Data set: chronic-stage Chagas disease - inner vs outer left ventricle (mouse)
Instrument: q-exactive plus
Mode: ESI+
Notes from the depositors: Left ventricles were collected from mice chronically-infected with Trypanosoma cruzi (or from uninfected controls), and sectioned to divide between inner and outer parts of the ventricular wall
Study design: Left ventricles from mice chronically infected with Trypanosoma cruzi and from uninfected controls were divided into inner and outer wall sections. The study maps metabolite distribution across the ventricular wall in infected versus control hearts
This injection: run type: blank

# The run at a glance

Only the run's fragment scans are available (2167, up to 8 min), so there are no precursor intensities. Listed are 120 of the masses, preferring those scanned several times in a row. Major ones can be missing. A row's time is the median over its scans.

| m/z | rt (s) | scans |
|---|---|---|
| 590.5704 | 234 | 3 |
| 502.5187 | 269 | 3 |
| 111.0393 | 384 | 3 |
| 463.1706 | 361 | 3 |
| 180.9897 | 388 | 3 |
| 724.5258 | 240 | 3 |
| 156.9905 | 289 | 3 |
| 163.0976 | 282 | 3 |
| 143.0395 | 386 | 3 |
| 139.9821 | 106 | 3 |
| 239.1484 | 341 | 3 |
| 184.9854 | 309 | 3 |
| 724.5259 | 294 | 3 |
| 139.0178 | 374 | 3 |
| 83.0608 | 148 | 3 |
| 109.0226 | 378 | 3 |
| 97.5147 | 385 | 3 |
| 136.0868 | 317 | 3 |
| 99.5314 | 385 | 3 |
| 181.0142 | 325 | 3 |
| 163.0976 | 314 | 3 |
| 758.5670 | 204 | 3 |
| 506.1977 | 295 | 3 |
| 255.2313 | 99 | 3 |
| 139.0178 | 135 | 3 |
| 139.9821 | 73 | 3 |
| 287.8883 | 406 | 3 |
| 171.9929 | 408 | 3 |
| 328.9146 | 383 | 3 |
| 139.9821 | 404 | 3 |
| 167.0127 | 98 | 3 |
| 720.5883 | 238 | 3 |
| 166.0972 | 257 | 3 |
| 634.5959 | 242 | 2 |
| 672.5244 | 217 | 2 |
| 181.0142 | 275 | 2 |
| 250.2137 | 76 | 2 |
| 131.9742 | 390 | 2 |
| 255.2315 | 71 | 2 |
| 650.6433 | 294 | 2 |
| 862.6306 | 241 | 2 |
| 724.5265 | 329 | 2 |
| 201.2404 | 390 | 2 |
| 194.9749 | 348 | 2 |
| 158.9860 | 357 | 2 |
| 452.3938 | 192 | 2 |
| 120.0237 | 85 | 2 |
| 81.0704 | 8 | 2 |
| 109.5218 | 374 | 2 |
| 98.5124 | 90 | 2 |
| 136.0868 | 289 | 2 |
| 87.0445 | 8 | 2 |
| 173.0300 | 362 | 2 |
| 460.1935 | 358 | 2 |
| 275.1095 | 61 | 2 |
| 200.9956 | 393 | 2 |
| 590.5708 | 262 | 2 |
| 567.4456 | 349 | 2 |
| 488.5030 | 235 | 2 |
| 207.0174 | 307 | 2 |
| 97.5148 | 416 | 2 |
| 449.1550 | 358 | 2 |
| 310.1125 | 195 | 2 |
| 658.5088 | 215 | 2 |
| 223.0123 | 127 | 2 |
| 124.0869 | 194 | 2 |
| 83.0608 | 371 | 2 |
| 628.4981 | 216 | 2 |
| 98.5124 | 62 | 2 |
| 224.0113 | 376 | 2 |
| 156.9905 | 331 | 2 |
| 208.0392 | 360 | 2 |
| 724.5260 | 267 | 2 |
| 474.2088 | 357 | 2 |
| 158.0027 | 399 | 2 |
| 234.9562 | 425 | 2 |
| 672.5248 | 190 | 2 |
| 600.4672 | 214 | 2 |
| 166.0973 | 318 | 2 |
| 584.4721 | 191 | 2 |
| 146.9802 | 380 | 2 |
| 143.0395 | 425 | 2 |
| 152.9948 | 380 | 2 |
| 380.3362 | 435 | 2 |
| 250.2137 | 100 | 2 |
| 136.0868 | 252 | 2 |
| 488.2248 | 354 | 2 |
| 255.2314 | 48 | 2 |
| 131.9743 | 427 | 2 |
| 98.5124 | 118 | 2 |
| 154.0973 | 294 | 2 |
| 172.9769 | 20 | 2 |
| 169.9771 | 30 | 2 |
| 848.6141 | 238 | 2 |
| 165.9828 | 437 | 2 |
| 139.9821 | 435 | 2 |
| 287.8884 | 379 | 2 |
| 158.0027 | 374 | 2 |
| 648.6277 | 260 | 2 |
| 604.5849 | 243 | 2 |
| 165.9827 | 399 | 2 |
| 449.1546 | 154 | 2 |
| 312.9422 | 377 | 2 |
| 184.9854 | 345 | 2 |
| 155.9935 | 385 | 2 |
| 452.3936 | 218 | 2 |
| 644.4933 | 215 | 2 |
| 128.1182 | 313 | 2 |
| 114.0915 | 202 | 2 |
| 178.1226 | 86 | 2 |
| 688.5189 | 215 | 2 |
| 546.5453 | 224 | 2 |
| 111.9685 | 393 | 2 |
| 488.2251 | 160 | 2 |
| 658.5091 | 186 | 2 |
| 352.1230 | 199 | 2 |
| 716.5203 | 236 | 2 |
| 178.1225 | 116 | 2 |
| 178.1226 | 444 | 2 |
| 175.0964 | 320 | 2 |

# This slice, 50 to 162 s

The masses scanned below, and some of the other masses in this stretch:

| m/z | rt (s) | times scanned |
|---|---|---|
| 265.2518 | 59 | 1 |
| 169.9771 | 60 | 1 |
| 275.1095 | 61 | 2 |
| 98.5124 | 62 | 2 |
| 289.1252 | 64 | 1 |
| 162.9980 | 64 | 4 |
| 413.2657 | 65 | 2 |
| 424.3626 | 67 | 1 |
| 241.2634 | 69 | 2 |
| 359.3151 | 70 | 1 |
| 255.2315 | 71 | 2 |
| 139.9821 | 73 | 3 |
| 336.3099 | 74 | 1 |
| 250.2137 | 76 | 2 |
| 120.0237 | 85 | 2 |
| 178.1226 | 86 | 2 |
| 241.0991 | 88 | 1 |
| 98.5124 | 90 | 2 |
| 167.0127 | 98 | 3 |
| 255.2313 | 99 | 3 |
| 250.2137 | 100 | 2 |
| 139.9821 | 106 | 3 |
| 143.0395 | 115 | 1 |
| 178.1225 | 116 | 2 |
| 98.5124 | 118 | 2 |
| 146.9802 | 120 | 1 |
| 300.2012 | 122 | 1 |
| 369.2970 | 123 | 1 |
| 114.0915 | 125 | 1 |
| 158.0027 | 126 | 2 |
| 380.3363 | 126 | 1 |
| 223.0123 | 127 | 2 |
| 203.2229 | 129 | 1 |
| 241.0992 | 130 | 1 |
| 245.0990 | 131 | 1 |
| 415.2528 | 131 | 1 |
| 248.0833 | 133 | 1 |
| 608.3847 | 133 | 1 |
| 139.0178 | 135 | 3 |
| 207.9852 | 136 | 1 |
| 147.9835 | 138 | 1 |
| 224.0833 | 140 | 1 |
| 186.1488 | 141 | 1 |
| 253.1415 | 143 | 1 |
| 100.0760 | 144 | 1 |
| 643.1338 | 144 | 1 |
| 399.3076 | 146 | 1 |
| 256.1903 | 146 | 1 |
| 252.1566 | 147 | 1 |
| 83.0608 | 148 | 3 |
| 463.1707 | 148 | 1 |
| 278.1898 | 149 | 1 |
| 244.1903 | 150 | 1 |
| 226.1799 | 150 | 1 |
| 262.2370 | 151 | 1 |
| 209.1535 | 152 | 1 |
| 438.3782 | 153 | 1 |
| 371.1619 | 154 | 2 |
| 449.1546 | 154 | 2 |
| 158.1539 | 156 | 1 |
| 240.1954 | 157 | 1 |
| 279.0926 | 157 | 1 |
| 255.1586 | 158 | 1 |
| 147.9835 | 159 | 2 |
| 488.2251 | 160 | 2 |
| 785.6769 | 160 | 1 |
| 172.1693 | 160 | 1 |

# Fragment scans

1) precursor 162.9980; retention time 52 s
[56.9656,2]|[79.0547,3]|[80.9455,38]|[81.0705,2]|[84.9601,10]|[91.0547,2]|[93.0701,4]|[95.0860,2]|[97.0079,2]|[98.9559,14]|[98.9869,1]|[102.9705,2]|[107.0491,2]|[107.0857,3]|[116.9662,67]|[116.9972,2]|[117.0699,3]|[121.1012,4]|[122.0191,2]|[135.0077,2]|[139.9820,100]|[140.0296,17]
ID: Likely inorganic or metal-containing ion. A better scan would help confirm this.

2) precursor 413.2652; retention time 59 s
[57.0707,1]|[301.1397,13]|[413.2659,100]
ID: Composition C24H38NaO4+; not identified further. A better scan would help confirm this.

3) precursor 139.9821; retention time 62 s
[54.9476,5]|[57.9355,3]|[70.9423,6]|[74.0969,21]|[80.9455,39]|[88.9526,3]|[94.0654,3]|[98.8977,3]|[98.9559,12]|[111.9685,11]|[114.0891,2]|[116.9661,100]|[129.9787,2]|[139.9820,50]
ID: Likely inorganic or metal-containing ion.

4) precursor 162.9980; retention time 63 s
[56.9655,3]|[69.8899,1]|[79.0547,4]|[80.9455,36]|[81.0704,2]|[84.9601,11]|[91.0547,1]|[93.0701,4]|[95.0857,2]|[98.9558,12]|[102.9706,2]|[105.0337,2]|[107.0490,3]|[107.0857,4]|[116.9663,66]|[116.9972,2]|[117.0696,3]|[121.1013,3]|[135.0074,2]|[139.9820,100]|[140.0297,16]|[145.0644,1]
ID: Likely inorganic or metal-containing ion. A better scan would help confirm this.

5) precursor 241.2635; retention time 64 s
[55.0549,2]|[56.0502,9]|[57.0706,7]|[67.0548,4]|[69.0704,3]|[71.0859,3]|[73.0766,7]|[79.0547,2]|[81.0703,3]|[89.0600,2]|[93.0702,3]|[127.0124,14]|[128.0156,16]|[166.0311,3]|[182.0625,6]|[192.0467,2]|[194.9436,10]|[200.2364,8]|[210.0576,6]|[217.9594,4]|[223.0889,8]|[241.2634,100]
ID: Fragments with one fitting formula: 73.0766 C3H9N2+, 71.0859 C5H11+, 69.0704 C5H9+, 57.0706 C4H9+, 56.0502 C3H6N+, 55.0549 C4H7+.

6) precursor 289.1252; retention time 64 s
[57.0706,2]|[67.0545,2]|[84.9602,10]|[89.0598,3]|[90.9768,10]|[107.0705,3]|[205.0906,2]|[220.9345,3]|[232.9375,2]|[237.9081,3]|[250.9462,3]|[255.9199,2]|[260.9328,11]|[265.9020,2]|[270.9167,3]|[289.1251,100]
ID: Composition C11H22NaO7+; not identified further. This ion alone may not settle the call.

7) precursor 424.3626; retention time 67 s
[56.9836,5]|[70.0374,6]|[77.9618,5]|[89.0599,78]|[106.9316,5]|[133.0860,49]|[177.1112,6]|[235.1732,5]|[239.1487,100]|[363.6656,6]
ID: [M+NH4]+ of C22H46O6; probably Laureth-5, CCCCCCCCCCCCOCCOCCOCCOCCOCCO or a near isomer. Likely class: Organooxygen compounds.
Fragment ions: 239.1487 C10H23O6+
Structure candidates for C22H46O6 [M+NH4]+, most likely first: Laureth-5, CCCCCCCCCCCCOCCOCCOCCOCCOCCO, p=0.24 | CCCCCCCCCCC(C)OCCOCCOCCOCCOCCO, p=0.17 | CCCCCCCCCC(CC)OCCOCCOCCOCCOCCO, p=0.09 | CCCCCCCC(CCCC)OCCOCCOCCOCCOCCO, p=0.04 | something else, p=0.46

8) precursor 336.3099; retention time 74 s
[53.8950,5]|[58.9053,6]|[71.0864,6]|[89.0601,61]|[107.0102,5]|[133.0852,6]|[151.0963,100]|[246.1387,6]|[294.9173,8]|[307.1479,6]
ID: [M+NH4]+ of C18H38O4; probably Triethylene Glycol Monododecyl Ether, CCCCCCCCCCCCOCCOCCOCCO or a near isomer. Likely class: Organooxygen compounds.
Fragment ions: 71.0864 C5H11+ | 151.0963 C6H15O4+

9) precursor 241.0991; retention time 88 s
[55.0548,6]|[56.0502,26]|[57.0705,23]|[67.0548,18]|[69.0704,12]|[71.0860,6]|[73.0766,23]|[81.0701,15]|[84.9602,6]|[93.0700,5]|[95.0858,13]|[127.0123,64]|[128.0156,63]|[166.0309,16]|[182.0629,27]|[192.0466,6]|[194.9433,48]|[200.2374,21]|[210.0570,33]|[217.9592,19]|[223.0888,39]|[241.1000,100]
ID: Mass differences fit H2O to 223.0888, CH5N to 210.0570. Fragments with one fitting formula: 95.0858 C7H11+, 93.0700 C7H9+, 81.0701 C6H9+, 71.0860 C5H11+, 69.0704 C5H9+, 67.0548 C5H7+, 57.0705 C4H9+, 56.0502 C3H6N+, 55.0548 C4H7+.

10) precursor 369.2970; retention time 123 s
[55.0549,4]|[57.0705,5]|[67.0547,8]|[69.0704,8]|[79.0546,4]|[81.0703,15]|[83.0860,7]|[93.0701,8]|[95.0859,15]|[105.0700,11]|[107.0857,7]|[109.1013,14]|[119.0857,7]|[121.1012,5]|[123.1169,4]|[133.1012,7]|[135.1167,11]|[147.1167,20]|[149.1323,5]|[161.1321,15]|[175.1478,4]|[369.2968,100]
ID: Formula candidates: C20H42NaO4+ 0.10. Fragments with one fitting formula: 161.1321 C12H17+, 149.1323 C11H17+, 147.1167 C11H15+, 135.1167 C10H15+, 133.1012 C10H13+, 123.1169 C9H15+, 121.1012 C9H13+, 119.0857 C9H11+, 109.1013 C8H13+, 107.0857 C8H11+, 105.0700 C8H9+, 95.0859 C7H11+, 93.0701 C7H9+, 83.0860 C6H11+, 81.0703 C6H9+, 79.0546 C6H7+, 69.0704 C5H9+, 67.0547 C5H7+, 57.0705 C4H9+, 55.0549 C4H7+.

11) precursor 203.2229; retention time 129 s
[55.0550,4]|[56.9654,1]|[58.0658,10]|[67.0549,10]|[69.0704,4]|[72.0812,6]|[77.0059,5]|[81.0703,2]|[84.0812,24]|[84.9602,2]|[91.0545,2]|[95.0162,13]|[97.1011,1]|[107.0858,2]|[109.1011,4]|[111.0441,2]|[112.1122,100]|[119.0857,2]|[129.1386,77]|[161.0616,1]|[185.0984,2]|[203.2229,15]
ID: Composition C10H27N4+; not identified further.

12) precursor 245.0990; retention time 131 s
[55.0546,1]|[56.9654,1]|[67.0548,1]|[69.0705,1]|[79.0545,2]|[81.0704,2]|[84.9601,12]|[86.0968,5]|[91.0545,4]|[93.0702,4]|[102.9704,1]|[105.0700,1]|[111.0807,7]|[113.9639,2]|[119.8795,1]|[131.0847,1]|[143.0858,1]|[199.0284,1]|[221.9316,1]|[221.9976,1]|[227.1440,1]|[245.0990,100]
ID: Fragments with one fitting formula: 143.0858 C11H11+, 105.0700 C8H9+, 93.0702 C7H9+, 91.0545 C7H7+, 81.0704 C6H9+, 79.0545 C6H7+, 69.0705 C5H9+, 67.0548 C5H7+, 55.0546 C4H7+. Often a marker: 91.0545 (benzyl or tropylium); isomers are possible.

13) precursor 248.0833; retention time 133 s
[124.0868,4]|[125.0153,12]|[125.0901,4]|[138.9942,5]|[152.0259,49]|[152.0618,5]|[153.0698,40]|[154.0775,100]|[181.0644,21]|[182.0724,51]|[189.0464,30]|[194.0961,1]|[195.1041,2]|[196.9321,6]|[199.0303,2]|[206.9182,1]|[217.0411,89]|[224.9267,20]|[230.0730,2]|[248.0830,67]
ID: Ion C14H15ClNO+, likely [M+H]+ of C14H14ClNO; structure open. Likely class: Benzene and substituted derivatives.
Fragment ions: 125.0153 C7H6Cl+ | 138.9942 C7H4ClO+ | 152.0259 C8H7ClN+ (loss of C6H8O) | 153.0698 C12H9+ (loss of C2H6ClNO) | 154.0775 C12H10+• | 182.0724 C10H13ClN+ (loss of C4H2O) | 189.0464 C12H10Cl+ (loss of C2H5NO) | 217.0411 C13H10ClO+ (loss of CH5N) | 248.0830 C14H15ClNO+ precursor

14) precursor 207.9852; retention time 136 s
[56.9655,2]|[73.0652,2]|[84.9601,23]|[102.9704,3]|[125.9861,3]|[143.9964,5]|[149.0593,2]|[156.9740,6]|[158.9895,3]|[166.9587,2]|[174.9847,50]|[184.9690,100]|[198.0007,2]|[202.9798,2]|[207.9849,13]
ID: Likely inorganic or metal-containing ion.

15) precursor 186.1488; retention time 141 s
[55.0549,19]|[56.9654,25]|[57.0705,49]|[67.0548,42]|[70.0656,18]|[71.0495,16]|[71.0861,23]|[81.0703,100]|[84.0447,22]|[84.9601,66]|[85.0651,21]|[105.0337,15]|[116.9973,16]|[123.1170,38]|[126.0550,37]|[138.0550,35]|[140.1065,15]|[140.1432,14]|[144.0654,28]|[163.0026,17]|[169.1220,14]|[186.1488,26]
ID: Composition C10H20NO2+; not identified further.
Fragment ions: 55.0549 C4H7+ | 57.0705 C4H9+ | 67.0548 C5H7+ | 70.0656 C4H8N+ | 71.0495 C4H7O+ | 71.0861 C5H11+ | 81.0703 C6H9+ | 84.0447 C4H6NO+ | 85.0651 C5H9O+ | 123.1170 C9H15+ (loss of CH5NO2) | 140.1065 C8H14NO+ (loss of C2H6O) | 140.1432 C9H18N+ (loss of CH2O2) | 169.1220 C10H17O2+ (loss of NH3) | 186.1488 C10H20NO2+ precursor

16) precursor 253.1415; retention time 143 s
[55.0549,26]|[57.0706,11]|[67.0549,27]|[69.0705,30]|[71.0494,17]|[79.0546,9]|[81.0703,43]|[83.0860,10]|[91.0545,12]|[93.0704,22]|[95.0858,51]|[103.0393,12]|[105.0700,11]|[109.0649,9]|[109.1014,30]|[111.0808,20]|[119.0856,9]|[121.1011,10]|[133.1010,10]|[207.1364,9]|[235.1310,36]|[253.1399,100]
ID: Tentative composition C12H22NaO4+. This spectrum alone may not be enough to confirm it.
Fragment ions: 55.0549 C4H7+ | 57.0706 C4H9+ | 67.0549 C5H7+ | 69.0705 C5H9+ | 71.0494 C4H7O+ | 79.0546 C6H7+ | 81.0703 C6H9+ | 83.0860 C6H11+ | 91.0545 C7H7+ | 93.0704 C7H9+ | 95.0858 C7H11+ | 103.0393 C4H7O3+ | 105.0700 C8H9+ | 109.0649 C7H9O+ | 109.1014 C8H13+ | 111.0808 C7H11O+ | 119.0856 C9H11+ | 121.1011 C9H13+ | 133.1010 C10H13+ | 207.1364 C11H20NaO2+ (loss of CH2O2) | 235.1310 C12H20NaO3+ (loss of H2O) | 253.1399 C12H22NaO4+ precursor

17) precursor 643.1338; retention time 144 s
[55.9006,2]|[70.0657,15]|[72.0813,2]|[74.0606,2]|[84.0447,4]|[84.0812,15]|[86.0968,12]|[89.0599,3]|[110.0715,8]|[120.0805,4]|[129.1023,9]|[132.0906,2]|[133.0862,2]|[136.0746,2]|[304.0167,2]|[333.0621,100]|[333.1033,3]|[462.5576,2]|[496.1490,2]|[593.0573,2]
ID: Fragments with one fitting formula: 129.1023 C6H13N2O+, 110.0715 C5H8N3+, 86.0968 C5H12N+, 84.0812 C5H10N+, 70.0657 C4H8N+.

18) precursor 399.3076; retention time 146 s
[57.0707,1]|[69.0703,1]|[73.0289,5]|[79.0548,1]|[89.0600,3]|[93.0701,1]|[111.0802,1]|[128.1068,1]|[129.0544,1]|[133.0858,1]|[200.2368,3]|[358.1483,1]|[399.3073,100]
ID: Ion C21H44NaO5+, likely [M+Na]+ of C21H44O5; structure open. This ion alone may not settle the call.
Fragment ions: 57.0707 C4H9+ | 69.0703 C5H9+ | 73.0289 C3H5O2+ | 79.0548 C6H7+ | 93.0701 C7H9+ | 111.0802 C7H11O+ | 129.0544 C6H9O3+ | 399.3073 C21H44NaO5+ precursor

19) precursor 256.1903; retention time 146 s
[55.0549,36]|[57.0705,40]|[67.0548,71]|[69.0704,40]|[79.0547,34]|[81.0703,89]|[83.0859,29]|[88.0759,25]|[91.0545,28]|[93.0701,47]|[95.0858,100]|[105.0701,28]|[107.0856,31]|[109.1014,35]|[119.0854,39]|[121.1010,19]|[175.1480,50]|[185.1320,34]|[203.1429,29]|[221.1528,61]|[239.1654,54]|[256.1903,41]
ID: Composition C14H26NO3+; not identified further.
Fragment ions: 55.0549 C4H7+ | 57.0705 C4H9+ | 67.0548 C5H7+ | 69.0704 C5H9+ | 79.0547 C6H7+ | 81.0703 C6H9+ | 83.0859 C6H11+ | 91.0545 C7H7+ | 93.0701 C7H9+ | 95.0858 C7H11+ | 105.0701 C8H9+ | 107.0856 C8H11+ | 109.1014 C8H13+ | 119.0854 C9H11+ | 121.1010 C9H13+ | 175.1480 C13H19+ | 185.1320 C14H17+ | 203.1429 C14H19O+ (loss of 2 H2O + NH3) | 239.1654 C14H23O3+ (loss of NH3) | 256.1903 C14H26NO3+ precursor

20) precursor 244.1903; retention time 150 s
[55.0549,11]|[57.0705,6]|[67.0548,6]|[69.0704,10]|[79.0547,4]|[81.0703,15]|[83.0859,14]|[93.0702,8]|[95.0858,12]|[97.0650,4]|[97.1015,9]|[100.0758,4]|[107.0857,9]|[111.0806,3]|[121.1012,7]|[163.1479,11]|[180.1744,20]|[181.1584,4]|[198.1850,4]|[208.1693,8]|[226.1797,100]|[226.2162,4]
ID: Ion C13H26NO3+, likely [M+H]+ of C13H25NO3; structure open. Likely class: Fatty Acyls.
Fragment ions: 55.0549 C4H7+ | 57.0705 C4H9+ | 67.0548 C5H7+ | 69.0704 C5H9+ | 79.0547 C6H7+ | 81.0703 C6H9+ | 83.0859 C6H11+ | 93.0702 C7H9+ | 95.0858 C7H11+ | 97.1015 C7H13+ | 107.0857 C8H11+ | 121.1012 C9H13+ | 163.1479 C12H19+ | 180.1744 C12H22N+ (loss of CH2O2 + H2O) | 181.1584 C12H21O+ (loss of CH5NO2) | 198.1850 C12H24NO+ (loss of CH2O2) | 208.1693 C13H22NO+ (loss of 2 H2O) | 226.1797 C13H24NO2+ (loss of H2O)
Structure candidates for C13H25NO3 [M+H]+, most likely first: 13-amino-13-oxotridecanoic acid, NC(=O)CCCCCCCCCCCC(=O)O (in silico), p=0.21 | something else, p=0.79

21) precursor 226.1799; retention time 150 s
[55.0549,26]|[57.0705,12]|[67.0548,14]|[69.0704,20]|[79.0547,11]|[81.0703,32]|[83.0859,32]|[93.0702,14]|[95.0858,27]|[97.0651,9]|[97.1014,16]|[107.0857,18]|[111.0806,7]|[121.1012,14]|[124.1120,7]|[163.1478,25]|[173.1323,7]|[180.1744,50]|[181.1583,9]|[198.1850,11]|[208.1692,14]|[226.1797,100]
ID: Elutes with scan 20, and the two masses fit one molecule, C13H25NO3, as [M+H]+ there and [M+H-H2O]+ here. That would make the ion C13H24NO2+.
Fragment ions: 55.0549 C4H7+ | 57.0705 C4H9+ | 67.0548 C5H7+ | 69.0704 C5H9+ | 79.0547 C6H7+ | 81.0703 C6H9+ | 83.0859 C6H11+ | 93.0702 C7H9+ | 95.0858 C7H11+ | 97.0651 C6H9O+ | 97.1014 C7H13+ | 107.0857 C8H11+ | 111.0806 C7H11O+ | 121.1012 C9H13+ | 124.1120 C8H14N+ | 163.1478 C12H19+ (loss of CH5NO2) | 180.1744 C12H22N+ (loss of CH2O2) | 181.1583 C12H21O+ (loss of CH3NO) | 226.1797 C13H24NO2+ precursor

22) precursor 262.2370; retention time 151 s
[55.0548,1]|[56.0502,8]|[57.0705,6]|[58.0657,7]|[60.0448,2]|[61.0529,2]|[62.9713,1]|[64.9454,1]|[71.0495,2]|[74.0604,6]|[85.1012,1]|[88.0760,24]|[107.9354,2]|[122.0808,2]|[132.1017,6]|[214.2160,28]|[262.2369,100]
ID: Composition C14H32NO3+; not identified further.
Fragment ions: 55.0548 C4H7+ | 56.0502 C3H6N+ | 57.0705 C4H9+ | 58.0657 C3H8N+ | 60.0448 C2H6NO+ | 71.0495 C4H7O+ | 74.0604 C3H8NO+ | 85.1012 C6H13+ | 88.0760 C4H10NO+ | 122.0808 C4H12NO3+ | 132.1017 C6H14NO2+ | 214.2160 C13H28NO+ (loss of CH4O2) | 262.2369 C14H32NO3+ precursor

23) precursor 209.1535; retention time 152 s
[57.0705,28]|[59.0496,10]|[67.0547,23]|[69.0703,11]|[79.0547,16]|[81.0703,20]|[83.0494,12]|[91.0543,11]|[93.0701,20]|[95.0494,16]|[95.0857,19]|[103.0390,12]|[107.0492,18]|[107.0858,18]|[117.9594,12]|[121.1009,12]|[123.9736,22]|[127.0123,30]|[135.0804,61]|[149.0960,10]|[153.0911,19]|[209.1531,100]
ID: Ion C13H21O2+, likely [M+H]+ of C13H20O2; structure open.
Fragment ions: 57.0705 C4H9+ | 59.0496 C3H7O+ | 67.0547 C5H7+ | 69.0703 C5H9+ | 79.0547 C6H7+ | 81.0703 C6H9+ | 83.0494 C5H7O+ | 91.0543 C7H7+ | 93.0701 C7H9+ | 95.0494 C6H7O+ | 95.0857 C7H11+ | 107.0492 C7H7O+ | 107.0858 C8H11+ | 121.1009 C9H13+ (loss of C4H8O2) | 135.0804 C9H11O+ (loss of C4H10O) | 149.0960 C10H13O+ (loss of C3H8O) | 153.0911 C9H13O2+ (loss of C4H8) | 209.1531 C13H21O2+ precursor

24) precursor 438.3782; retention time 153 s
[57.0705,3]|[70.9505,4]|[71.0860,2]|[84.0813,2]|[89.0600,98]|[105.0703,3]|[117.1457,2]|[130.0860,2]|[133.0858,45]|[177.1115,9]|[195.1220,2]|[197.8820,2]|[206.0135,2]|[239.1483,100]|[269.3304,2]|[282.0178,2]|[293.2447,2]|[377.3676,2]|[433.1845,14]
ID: Ion C23H52NO6+, likely [M+NH4]+ of C23H48O6; structure open. Likely class: Organooxygen compounds.
Fragment ions: 239.1483 C10H23O6+
Structure candidates for C23H48O6 [M+NH4]+, most likely first: CCCCCCCCCCCC(C)OCCOCCOCCOCCOCCO (in silico), p=0.12 | 2-[2-[2-[2-(2-tridecoxyethoxy)ethoxy]ethoxy]ethoxy]ethanol, CCCCCCCCCCCCCOCCOCCOCCOCCOCCO, p=0.09 | something else, p=0.79

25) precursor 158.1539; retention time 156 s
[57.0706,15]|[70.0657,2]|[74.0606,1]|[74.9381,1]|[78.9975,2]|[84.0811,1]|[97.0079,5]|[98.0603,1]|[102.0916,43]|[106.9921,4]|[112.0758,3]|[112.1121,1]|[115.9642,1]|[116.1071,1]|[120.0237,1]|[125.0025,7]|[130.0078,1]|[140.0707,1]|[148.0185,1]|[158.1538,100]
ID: Ion C9H20NO+, likely [M+H]+ of C9H19NO; structure open. A better scan would help confirm this.
Fragment ions: 57.0706 C4H9+ | 70.0657 C4H8N+ (loss of C5H12O) | 102.0916 C5H12NO+ (loss of C4H8) | 158.1538 C9H20NO+ precursor

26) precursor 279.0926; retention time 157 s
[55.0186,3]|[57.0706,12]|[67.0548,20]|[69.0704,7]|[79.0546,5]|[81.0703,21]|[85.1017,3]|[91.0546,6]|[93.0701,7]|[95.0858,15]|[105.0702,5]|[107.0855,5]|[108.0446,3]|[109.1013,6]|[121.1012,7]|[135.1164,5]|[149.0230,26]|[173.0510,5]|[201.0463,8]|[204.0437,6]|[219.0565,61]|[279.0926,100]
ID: Tentative composition C18H16OP+.

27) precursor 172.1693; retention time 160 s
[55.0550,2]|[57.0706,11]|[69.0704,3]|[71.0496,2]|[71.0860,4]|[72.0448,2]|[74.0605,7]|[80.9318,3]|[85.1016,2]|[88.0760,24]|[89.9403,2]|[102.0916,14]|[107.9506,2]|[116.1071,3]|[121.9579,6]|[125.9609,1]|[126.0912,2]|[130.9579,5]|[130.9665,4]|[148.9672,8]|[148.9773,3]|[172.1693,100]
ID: [M+H]+ of C10H21NO, probably Decanamide, CCCCCCCCCC(N)=O. Likely class: Fatty Acyls.
Fragment ions: 55.0550 C4H7+ | 57.0706 C4H9+ from *CCCC | 69.0704 C5H9+ | 71.0496 C4H7O+ | 71.0860 C5H11+ from *CCCCC | 72.0448 C3H6NO+ | 74.0605 C3H8NO+ (loss of C7H14) | 85.1016 C6H13+ from *CCCCCC | 88.0760 C4H10NO+ from *CCCC(N)=O | 102.0916 C5H12NO+ from *CCCCC(N)=O | 116.1071 C6H14NO+ from *CCCCCC(N)=O | 172.1693 C10H22NO+ precursor
Structure candidates for C10H21NO [M+H]+, most likely first: Decanamide, CCCCCCCCCC(N)=O, p=0.70 | something else, p=0.30

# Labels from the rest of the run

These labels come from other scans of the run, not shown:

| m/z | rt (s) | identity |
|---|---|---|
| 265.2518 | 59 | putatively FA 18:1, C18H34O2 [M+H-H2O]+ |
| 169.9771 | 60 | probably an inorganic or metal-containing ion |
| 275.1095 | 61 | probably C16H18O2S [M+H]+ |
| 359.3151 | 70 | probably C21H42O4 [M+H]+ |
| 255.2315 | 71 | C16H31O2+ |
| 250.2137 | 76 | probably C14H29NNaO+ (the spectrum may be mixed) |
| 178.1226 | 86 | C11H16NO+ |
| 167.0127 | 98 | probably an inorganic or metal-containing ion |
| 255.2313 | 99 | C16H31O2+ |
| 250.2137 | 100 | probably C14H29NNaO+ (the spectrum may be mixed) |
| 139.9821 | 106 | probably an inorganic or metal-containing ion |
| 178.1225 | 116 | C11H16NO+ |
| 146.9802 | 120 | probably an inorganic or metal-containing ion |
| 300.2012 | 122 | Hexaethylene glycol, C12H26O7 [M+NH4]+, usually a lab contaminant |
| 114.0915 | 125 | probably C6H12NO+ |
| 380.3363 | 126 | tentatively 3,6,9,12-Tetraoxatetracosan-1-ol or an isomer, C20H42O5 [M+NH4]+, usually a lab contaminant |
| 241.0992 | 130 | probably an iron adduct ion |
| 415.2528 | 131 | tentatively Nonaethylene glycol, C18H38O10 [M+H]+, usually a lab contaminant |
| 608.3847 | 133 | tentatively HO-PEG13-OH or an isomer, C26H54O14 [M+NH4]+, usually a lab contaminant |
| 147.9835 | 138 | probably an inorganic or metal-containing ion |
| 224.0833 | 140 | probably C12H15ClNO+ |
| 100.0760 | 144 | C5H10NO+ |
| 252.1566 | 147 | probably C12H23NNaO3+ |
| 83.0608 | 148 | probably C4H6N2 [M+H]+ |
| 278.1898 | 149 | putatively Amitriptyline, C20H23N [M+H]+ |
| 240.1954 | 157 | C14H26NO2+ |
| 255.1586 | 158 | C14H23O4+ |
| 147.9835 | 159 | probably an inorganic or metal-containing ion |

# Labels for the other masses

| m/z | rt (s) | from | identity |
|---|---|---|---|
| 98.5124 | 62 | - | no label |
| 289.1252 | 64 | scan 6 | probably C11H22NaO7+ |
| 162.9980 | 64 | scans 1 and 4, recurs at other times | probably an inorganic or metal-containing ion (perhaps background, or a peak's tail) |
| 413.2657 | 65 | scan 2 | probably C24H38NaO4+ |
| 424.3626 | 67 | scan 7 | likely Laureth-5 or an isomer, C22H46O6 [M+NH4]+, usually a lab contaminant |
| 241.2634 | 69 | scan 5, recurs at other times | no label (perhaps background, or a peak's tail) |
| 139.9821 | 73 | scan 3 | probably an inorganic or metal-containing ion |
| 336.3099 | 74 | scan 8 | likely Triethylene Glycol Monododecyl Ether or an isomer, C18H38O4 [M+NH4]+, usually a lab contaminant |
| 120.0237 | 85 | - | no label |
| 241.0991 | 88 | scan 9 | no label |
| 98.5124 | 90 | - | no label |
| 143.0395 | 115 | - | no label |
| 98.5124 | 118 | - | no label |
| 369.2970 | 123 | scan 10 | no label |
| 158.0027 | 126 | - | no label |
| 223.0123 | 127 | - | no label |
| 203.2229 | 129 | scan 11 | probably C10H27N4+ |
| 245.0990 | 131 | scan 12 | no label |
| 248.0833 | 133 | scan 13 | probably C14H14ClNO [M+H]+ |
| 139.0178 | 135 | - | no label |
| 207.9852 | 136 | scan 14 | probably an inorganic or metal-containing ion |
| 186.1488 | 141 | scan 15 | C10H20NO2+ |
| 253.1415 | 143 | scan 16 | tentatively C12H22NaO4+ |
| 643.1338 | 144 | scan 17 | no label |
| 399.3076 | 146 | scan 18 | probably C21H44O5 [M+Na]+ |
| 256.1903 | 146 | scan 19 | C14H26NO3+ |
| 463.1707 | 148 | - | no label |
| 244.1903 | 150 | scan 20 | probably C13H25NO3 [M+H]+ |
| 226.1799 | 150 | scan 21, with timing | probably [M+NH4]+ of the molecule that gives 209.1535 (C13H20O2) |
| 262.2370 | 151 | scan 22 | C14H32NO3+ |
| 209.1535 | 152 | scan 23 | probably C13H20O2 [M+H]+ |
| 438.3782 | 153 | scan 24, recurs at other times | probably C23H48O6 [M+NH4]+ (perhaps background, or a peak's tail) |
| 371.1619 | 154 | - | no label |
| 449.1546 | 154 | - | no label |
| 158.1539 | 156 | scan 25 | probably C9H19NO [M+H]+ |
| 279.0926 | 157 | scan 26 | tentatively C18H16OP+ |
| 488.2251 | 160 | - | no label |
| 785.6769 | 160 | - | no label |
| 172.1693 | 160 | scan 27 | likely Decanamide, C10H21NO [M+H]+ |

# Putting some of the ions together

- At 152 s, 2 masses probably come from one molecule, C13H20O2: 209.1535 [M+H]+ and 226.1799 [M+NH4]+.